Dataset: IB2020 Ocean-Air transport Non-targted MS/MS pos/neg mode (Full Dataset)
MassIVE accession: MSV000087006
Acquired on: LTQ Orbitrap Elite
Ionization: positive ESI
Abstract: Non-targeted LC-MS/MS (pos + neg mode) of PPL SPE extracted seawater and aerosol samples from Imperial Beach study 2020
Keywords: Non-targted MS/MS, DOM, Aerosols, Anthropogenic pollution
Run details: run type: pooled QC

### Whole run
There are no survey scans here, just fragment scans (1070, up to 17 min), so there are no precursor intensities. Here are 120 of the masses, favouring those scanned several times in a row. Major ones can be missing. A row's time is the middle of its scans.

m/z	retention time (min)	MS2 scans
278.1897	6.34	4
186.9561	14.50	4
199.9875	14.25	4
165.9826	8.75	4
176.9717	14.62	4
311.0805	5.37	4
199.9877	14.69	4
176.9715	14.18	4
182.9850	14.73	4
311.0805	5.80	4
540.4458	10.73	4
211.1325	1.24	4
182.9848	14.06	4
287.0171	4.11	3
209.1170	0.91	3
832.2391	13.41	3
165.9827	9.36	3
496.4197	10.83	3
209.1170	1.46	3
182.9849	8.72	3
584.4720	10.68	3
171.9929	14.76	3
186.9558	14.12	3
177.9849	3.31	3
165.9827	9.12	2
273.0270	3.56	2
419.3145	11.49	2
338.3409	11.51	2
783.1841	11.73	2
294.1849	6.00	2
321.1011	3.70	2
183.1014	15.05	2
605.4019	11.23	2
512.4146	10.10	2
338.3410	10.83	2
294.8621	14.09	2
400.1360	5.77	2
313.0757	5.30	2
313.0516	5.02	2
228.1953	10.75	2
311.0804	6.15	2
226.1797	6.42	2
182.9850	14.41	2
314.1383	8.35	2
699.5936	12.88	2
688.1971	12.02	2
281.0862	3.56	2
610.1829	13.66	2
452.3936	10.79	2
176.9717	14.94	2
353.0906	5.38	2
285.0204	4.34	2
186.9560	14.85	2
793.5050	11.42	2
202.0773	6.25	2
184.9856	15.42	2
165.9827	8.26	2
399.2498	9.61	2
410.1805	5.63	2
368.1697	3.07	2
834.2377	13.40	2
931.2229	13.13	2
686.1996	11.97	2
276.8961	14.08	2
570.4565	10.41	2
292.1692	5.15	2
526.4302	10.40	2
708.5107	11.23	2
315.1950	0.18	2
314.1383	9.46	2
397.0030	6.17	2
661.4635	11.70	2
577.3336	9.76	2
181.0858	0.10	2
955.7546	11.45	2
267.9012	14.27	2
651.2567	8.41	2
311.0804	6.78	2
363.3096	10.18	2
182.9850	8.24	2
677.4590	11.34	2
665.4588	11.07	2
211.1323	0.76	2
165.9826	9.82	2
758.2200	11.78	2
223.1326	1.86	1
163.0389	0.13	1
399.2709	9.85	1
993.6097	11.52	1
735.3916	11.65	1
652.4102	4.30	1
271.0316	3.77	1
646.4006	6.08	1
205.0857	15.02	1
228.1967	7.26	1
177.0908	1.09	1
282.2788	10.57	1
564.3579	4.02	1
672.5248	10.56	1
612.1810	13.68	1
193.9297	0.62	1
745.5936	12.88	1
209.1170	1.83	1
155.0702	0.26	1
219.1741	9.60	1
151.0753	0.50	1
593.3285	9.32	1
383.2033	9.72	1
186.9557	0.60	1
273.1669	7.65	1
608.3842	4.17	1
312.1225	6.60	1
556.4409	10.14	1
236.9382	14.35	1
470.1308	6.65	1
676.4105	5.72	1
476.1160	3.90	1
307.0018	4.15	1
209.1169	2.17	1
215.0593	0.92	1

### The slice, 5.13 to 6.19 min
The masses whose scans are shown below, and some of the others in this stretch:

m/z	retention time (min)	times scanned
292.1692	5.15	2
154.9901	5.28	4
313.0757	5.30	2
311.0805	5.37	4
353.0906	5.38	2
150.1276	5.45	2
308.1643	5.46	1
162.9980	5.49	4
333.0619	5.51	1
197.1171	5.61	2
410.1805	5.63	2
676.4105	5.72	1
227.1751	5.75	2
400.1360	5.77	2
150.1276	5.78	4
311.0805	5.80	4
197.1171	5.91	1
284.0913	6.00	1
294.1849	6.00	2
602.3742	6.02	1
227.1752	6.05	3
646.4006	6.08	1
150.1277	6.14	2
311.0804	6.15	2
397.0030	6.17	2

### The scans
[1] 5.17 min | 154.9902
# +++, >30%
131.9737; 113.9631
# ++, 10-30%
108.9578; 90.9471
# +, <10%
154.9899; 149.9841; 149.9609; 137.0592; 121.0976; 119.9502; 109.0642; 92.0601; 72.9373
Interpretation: Reads as inorganic or metal-containing ion. Confidence 0.80.

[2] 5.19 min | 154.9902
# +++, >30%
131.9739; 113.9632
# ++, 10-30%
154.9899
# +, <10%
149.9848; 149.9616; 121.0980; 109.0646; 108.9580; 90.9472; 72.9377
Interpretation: Reads as inorganic or metal-containing ion. Confidence 0.80.

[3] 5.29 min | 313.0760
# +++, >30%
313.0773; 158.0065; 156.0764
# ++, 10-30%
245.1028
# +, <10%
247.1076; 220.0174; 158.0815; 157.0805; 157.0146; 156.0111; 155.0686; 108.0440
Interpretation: Formula: undetermined. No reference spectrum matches.

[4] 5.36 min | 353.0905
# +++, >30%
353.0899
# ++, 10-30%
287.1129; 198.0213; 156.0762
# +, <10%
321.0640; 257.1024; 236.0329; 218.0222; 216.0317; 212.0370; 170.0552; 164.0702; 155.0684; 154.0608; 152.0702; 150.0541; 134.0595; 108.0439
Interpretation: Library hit: N4-Acetylsulfadimethoxine; C14H16N4O5S; [M+H]+; COc1cc(OC)nc(NS(=O)(=O)c2ccc(NC(C)=O)cc2)n1.
Peak assignments:
m/z 108.0439 C6H6NO+
m/z 134.0595 C8H8NO+ (piece *c1ccc(NC(C)=O)cc1)
m/z 150.0541 C8H8NO2+
m/z 154.0608 C6H8N3O2+ (piece *Nc1nc(OC)cc(OC)n1)
m/z 155.0684 C6H9N3O2+•
m/z 156.0762 C6H10N3O2+ (piece *Nc1nc(OC)cc(OC)n1)
m/z 164.0702 C9H10NO2+
m/z 198.0213 C8H8NO3S+ (piece *S(=O)(=O)c1ccc(NC(C)=O)cc1)
m/z 212.0370 C9H10NO3S+
m/z 218.0222 C6H8N3O4S+ (piece *S(=O)(=O)Nc1nc(OC)cc(OC)n1)
m/z 257.1024 C13H13N4O2+ (loss of CH4O3S)
m/z 287.1129 C14H15N4O3+ (loss of H2O2S)
m/z 321.0640 C13H13N4O4S+ (loss of CH4O)
m/z 353.0899 C14H17N4O5S+ precursor

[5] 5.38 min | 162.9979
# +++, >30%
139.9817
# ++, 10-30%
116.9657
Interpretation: Reads as inorganic or metal-containing ion. Confidence 0.80.

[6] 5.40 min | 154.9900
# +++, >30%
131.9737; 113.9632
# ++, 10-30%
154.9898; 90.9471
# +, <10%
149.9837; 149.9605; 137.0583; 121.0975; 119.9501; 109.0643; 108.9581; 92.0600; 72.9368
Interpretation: Reads as inorganic or metal-containing ion. Confidence 0.80.

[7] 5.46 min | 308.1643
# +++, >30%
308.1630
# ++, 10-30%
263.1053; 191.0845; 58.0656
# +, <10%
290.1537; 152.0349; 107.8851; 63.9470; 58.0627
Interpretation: The ion is C20H22NO2+. Confidence 0.94.
Peak assignments:
m/z 58.0656 C3H8N+
m/z 191.0845 C15H11+
m/z 263.1053 C18H15O2+ (loss of C2H7N)
m/z 290.1537 C20H20NO+ (loss of H2O)
m/z 308.1630 C20H22NO2+ precursor

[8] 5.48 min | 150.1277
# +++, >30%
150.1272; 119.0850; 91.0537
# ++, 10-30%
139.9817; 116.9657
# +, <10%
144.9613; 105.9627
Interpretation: The ion is C10H16N+. Confidence 1.00. Class: Benzene and substituted derivatives.
Peak assignments:
m/z 91.0537 C7H7+ (loss of C3H9N)
m/z 119.0850 C9H11+ (loss of CH5N)
m/z 150.1272 C10H16N+ precursor

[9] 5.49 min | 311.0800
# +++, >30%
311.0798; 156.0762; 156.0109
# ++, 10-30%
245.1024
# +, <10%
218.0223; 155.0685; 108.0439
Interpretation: Neutral formula C12H14N4O4S ([M+H]+); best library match Sulfadimethoxine, SMILES c1(S(=O)(=O)Nc2cc(OC)nc(OC)n2)ccc(N)cc1.
Peak assignments:
m/z 108.0439 C6H6NO+
m/z 156.0109 C6H6NO2S+ (piece *S(=O)(=O)c1ccc(N)cc1)
m/z 156.0762 C6H10N3O2+ (piece *Nc1cc(OC)nc(OC)n1)
m/z 218.0223 C6H8N3O4S+ (piece *S(=O)(=O)Nc1cc(OC)nc(OC)n1)
m/z 245.1024 C12H13N4O2+ (loss of H2O2S)
m/z 311.0798 C12H15N4O4S+ precursor

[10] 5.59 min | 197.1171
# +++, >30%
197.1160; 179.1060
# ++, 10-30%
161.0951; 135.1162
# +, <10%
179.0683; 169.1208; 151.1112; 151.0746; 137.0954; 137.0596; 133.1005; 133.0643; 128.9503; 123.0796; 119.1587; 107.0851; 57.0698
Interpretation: C11H16O3, [M+H]+: Loliolide or an isomer (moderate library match). CC1(C)CC(O)CC2(C)OC(=O)C=C12.
Peak assignments:
m/z 107.0851 C8H11+ (loss of C3H6O3)
m/z 123.0796 C8H11O+ (loss of C3H6O2)
m/z 133.1005 C10H13+ (loss of CH2O2 + H2O)
m/z 135.1162 C10H15+ (loss of CH2O3)
m/z 137.0596 C8H9O2+ (loss of C3H8O)
m/z 137.0954 C9H13O+ (loss of C2H4O2)
m/z 151.0746 C9H11O2+ (loss of C2H6O)
m/z 151.1112 C10H15O+ (loss of CH2O2)
m/z 161.0951 C11H13O+ (loss of 2 H2O)
m/z 169.1208 C10H17O2+ (loss of CO)
m/z 179.1060 C11H15O2+ (loss of H2O)
m/z 197.1160 C11H17O3+ precursor

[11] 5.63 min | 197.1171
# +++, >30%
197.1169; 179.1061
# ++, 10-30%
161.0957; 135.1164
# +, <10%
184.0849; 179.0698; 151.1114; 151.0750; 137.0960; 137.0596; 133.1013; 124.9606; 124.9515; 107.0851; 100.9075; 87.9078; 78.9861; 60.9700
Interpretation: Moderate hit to Loliolide, CC1(C)CC(O)CC2(C)OC(=O)C=C12; C11H16O3 as [M+H]+. The formula is firmer than the structure.
Peak assignments:
m/z 107.0851 C8H11+ (loss of C3H6O3)
m/z 133.1013 C10H13+ (loss of CH2O2 + H2O)
m/z 135.1164 C10H15+ (loss of CH2O3)
m/z 137.0596 C8H9O2+ (loss of C3H8O)
m/z 137.0960 C9H13O+ (loss of C2H4O2)
m/z 151.0750 C9H11O2+ (loss of C2H6O)
m/z 151.1114 C10H15O+ (loss of CH2O2)
m/z 161.0957 C11H13O+ (loss of 2 H2O)
m/z 179.1061 C11H15O2+ (loss of H2O)
m/z 197.1169 C11H17O3+ precursor

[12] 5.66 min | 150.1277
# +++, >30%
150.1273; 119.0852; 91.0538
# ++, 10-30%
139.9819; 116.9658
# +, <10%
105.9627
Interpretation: The ion is C10H16N+. Confidence 1.00. Class: Benzene and substituted derivatives.
Peak assignments:
m/z 91.0538 C7H7+ (loss of C3H9N)
m/z 119.0852 C9H11+ (loss of CH5N)
m/z 150.1273 C10H16N+ precursor

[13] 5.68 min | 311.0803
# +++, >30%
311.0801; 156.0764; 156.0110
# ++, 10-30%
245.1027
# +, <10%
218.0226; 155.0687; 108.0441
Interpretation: [M+H]+ of Sulfadimethoxine (C12H14N4O4S); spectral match. COc1cc(NS(=O)(=O)c2ccc(N)cc2)nc(OC)n1.
Peak assignments:
m/z 108.0441 C6H6NO+
m/z 156.0110 C6H6NO2S+ (piece *S(=O)(=O)c1ccc(N)cc1)
m/z 156.0764 C6H10N3O2+ (piece *Nc1cc(OC)nc(OC)n1)
m/z 218.0226 C6H8N3O4S+ (piece *S(=O)(=O)Nc1cc(OC)nc(OC)n1)
m/z 245.1027 C12H13N4O2+ (loss of H2O2S)
m/z 311.0801 C12H15N4O4S+ precursor

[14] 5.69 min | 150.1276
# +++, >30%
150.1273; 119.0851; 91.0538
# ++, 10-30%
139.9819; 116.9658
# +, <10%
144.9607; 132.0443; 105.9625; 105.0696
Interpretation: The ion is C10H16N+. Confidence 1.00. Class: Benzene and substituted derivatives.
Peak assignments:
m/z 91.0538 C7H7+ (loss of C3H9N)
m/z 119.0851 C9H11+ (loss of CH5N)
m/z 150.1273 C10H16N+ precursor

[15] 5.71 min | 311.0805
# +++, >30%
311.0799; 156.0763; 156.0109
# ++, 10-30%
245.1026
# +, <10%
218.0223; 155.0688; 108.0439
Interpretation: C12H14N4O4S, seen as [M+H]+. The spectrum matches Sulfadimethoxine, c1cc(S(=O)(=O)Nc2cc(OC)nc(OC)n2)ccc1N (MSI level 2).
Peak assignments:
m/z 108.0439 C6H6NO+
m/z 155.0688 C8H11O3+
m/z 156.0109 C6H6NO2S+ (piece *S(=O)(=O)c1ccc(N)cc1)
m/z 156.0763 C6H10N3O2+ (piece *Nc1cc(OC)nc(OC)n1)
m/z 218.0223 C6H8N3O4S+ (piece *S(=O)(=O)Nc1cc(OC)nc(OC)n1)
m/z 245.1026 C12H13N4O2+ (loss of H2O2S)
m/z 311.0799 C12H15N4O4S+ precursor

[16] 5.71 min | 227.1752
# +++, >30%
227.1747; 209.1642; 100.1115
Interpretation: The ion is C12H23N2O2+. Confidence 1.00.
Peak assignments:
m/z 100.1115 C6H14N+
m/z 209.1642 C12H21N2O+ (loss of H2O)
m/z 227.1747 C12H23N2O2+ precursor

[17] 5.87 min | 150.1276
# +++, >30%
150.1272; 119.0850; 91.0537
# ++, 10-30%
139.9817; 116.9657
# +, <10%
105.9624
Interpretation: The ion is C10H16N+. Confidence 1.00. Class: Benzene and substituted derivatives.
Peak assignments:
m/z 91.0537 C7H7+ (loss of C3H9N)
m/z 119.0850 C9H11+ (loss of CH5N)
m/z 150.1272 C10H16N+ precursor

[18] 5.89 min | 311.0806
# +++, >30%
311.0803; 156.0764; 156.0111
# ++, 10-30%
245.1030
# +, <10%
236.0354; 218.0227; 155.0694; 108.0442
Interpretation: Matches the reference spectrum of Sulfadimethoxine. Formula C12H14N4O4S, ion [M+H]+, structure COc1cc(NS(=O)(=O)c2ccc(N)cc2)nc(OC)n1.
Peak assignments:
m/z 108.0442 C6H6NO+
m/z 156.0111 C6H6NO2S+ (piece *S(=O)(=O)c1ccc(N)cc1)
m/z 156.0764 C6H10N3O2+ (piece *Nc1cc(OC)nc(OC)n1)
m/z 218.0227 C6H8N3O4S+ (piece *S(=O)(=O)Nc1cc(OC)nc(OC)n1)
m/z 245.1030 C12H13N4O2+ (loss of H2O2S)
m/z 311.0803 C12H15N4O4S+ precursor

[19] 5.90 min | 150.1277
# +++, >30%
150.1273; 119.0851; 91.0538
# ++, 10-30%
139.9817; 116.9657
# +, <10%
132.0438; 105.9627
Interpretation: The ion is C10H16N+. Confidence 1.00. Class: Benzene and substituted derivatives.
Peak assignments:
m/z 91.0538 C7H7+ (loss of C3H9N)
m/z 119.0851 C9H11+ (loss of CH5N)
m/z 150.1273 C10H16N+ precursor

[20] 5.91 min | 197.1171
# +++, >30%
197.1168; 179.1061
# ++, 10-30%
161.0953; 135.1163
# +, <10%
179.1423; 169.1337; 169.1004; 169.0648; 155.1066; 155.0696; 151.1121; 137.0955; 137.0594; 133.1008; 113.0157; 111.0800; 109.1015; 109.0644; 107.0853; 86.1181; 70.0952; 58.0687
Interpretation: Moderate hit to Loliolide, CC1(C)CC(O)CC2(C)OC(=O)C=C12; C11H16O3 as [M+H]+. The formula is firmer than the structure. (Organoheterocyclic compounds / Benzofurans).
Peak assignments:
m/z 107.0853 C8H11+ (loss of C3H6O3)
m/z 109.0644 C7H9O+ (loss of C4H8O2)
m/z 109.1015 C8H13+ (loss of C3H4O3)
m/z 133.1008 C10H13+ (loss of CH2O2 + H2O)
m/z 135.1163 C10H15+ (loss of CH2O3)
m/z 137.0594 C8H9O2+ (loss of C3H8O)
m/z 137.0955 C9H13O+ (loss of C2H4O2)
m/z 151.1121 C10H15O+ (loss of CH2O2)
m/z 161.0953 C11H13O+ (loss of 2 H2O)
m/z 179.1061 C11H15O2+ (loss of H2O)
m/z 197.1168 C11H17O3+ precursor

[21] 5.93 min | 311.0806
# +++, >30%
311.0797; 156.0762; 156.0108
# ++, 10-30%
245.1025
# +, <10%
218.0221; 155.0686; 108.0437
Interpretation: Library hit: Sulfadimethoxine; C12H14N4O4S; [M+H]+; n1c(OC)cc(NS(=O)(=O)c2ccc(N)cc2)nc1OC.
Peak assignments:
m/z 108.0437 C6H6NO+
m/z 156.0108 C6H6NO2S+ (piece *S(=O)(=O)c1ccc(N)cc1)
m/z 156.0762 C6H10N3O2+ (piece *Nc1cc(OC)nc(OC)n1)
m/z 218.0221 C6H8N3O4S+ (piece *S(=O)(=O)Nc1cc(OC)nc(OC)n1)
m/z 245.1025 C12H13N4O2+ (loss of H2O2S)
m/z 311.0797 C12H15N4O4S+ precursor

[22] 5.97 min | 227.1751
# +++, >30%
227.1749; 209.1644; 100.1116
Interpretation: The ion is C12H23N2O2+. Confidence 1.00.
Peak assignments:
m/z 100.1116 C6H14N+
m/z 209.1644 C12H21N2O+ (loss of H2O)
m/z 227.1749 C12H23N2O2+ precursor

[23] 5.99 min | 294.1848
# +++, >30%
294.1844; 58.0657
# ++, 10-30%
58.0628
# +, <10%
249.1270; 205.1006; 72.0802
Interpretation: The ion is C20H24NO+. Confidence 0.97.
Peak assignments:
m/z 58.0657 C3H8N+
m/z 205.1006 C16H13+ (loss of C4H11NO)
m/z 249.1270 C18H17O+ (loss of C2H7N)
m/z 294.1844 C20H24NO+ precursor

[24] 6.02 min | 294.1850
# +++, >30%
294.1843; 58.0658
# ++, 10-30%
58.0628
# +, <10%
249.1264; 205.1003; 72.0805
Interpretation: The ion is C20H24NO+. Confidence 0.97.
Peak assignments:
m/z 58.0658 C3H8N+
m/z 72.0805 C4H10N+
m/z 205.1003 C16H13+ (loss of C4H11NO)
m/z 249.1264 C18H17O+ (loss of C2H7N)
m/z 294.1843 C20H24NO+ precursor

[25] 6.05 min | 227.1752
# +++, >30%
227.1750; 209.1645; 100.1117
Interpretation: The ion is C12H23N2O2+. Confidence 1.00.
Peak assignments:
m/z 100.1117 C6H14N+
m/z 209.1645 C12H21N2O+ (loss of H2O)
m/z 227.1750 C12H23N2O2+ precursor

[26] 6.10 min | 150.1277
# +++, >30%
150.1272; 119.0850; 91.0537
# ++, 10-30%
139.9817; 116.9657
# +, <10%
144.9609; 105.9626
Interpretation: The ion is C10H16N+. Confidence 1.00. Class: Benzene and substituted derivatives.
Peak assignments:
m/z 91.0537 C7H7+ (loss of C3H9N)
m/z 119.0850 C9H11+ (loss of CH5N)
m/z 150.1272 C10H16N+ precursor

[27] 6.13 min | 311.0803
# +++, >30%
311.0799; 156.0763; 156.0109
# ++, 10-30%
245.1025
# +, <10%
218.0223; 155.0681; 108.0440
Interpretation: [M+H]+, C12H14N4O4S, COc1cc(NS(=O)(=O)c2ccc(N)cc2)nc(OC)n1, Sulfadimethoxine [level 2]. (Benzene and substituted derivatives).
Peak assignments:
m/z 108.0440 C6H6NO+
m/z 156.0109 C6H6NO2S+ (piece *S(=O)(=O)c1ccc(N)cc1)
m/z 156.0763 C6H10N3O2+ (piece *Nc1cc(OC)nc(OC)n1)
m/z 218.0223 C6H8N3O4S+ (piece *S(=O)(=O)Nc1cc(OC)nc(OC)n1)
m/z 245.1025 C12H13N4O2+ (loss of H2O2S)
m/z 311.0799 C12H15N4O4S+ precursor

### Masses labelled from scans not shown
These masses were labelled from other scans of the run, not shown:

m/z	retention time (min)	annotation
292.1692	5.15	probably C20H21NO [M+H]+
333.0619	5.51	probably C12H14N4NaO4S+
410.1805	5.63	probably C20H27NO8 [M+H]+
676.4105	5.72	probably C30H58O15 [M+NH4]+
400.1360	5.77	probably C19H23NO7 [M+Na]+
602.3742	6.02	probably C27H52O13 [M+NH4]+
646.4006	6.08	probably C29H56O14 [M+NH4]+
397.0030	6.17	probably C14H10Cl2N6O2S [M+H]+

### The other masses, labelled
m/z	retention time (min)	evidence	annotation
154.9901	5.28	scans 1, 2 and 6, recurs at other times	probably an inorganic or metal-containing ion (perhaps background, or a peak's tail)
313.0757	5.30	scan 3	not assigned
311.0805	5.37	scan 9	putatively Sulfadimethoxine, C12H14N4O4S [M+H]+, often an added standard
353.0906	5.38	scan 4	putatively N4-Acetylsulfadimethoxine, C14H16N4O5S [M+H]+
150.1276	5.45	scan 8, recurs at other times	C10H16N+ (perhaps background, or a peak's tail)
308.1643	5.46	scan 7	C20H22NO2+
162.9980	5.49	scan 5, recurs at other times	probably an inorganic or metal-containing ion (perhaps background, or a peak's tail)
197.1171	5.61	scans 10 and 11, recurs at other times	tentatively Loliolide or an isomer, C11H16O3 [M+H]+ (perhaps background, or a peak's tail)
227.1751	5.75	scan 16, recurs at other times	C12H23N2O2+ (perhaps background, or a peak's tail)
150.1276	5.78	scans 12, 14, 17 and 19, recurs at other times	C10H16N+ (perhaps background, or a peak's tail)
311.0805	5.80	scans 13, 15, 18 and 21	putatively Sulfadimethoxine, C12H14N4O4S [M+H]+, often an added standard
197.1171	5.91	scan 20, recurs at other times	tentatively Loliolide or an isomer, C11H16O3 [M+H]+ (perhaps background, or a peak's tail)
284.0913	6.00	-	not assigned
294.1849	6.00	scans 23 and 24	C20H24NO+
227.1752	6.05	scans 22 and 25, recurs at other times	C12H23N2O2+ (perhaps background, or a peak's tail)
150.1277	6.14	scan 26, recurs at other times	C10H16N+ (perhaps background, or a peak's tail)
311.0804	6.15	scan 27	putatively Sulfadimethoxine, C12H14N4O4S [M+H]+, often an added standard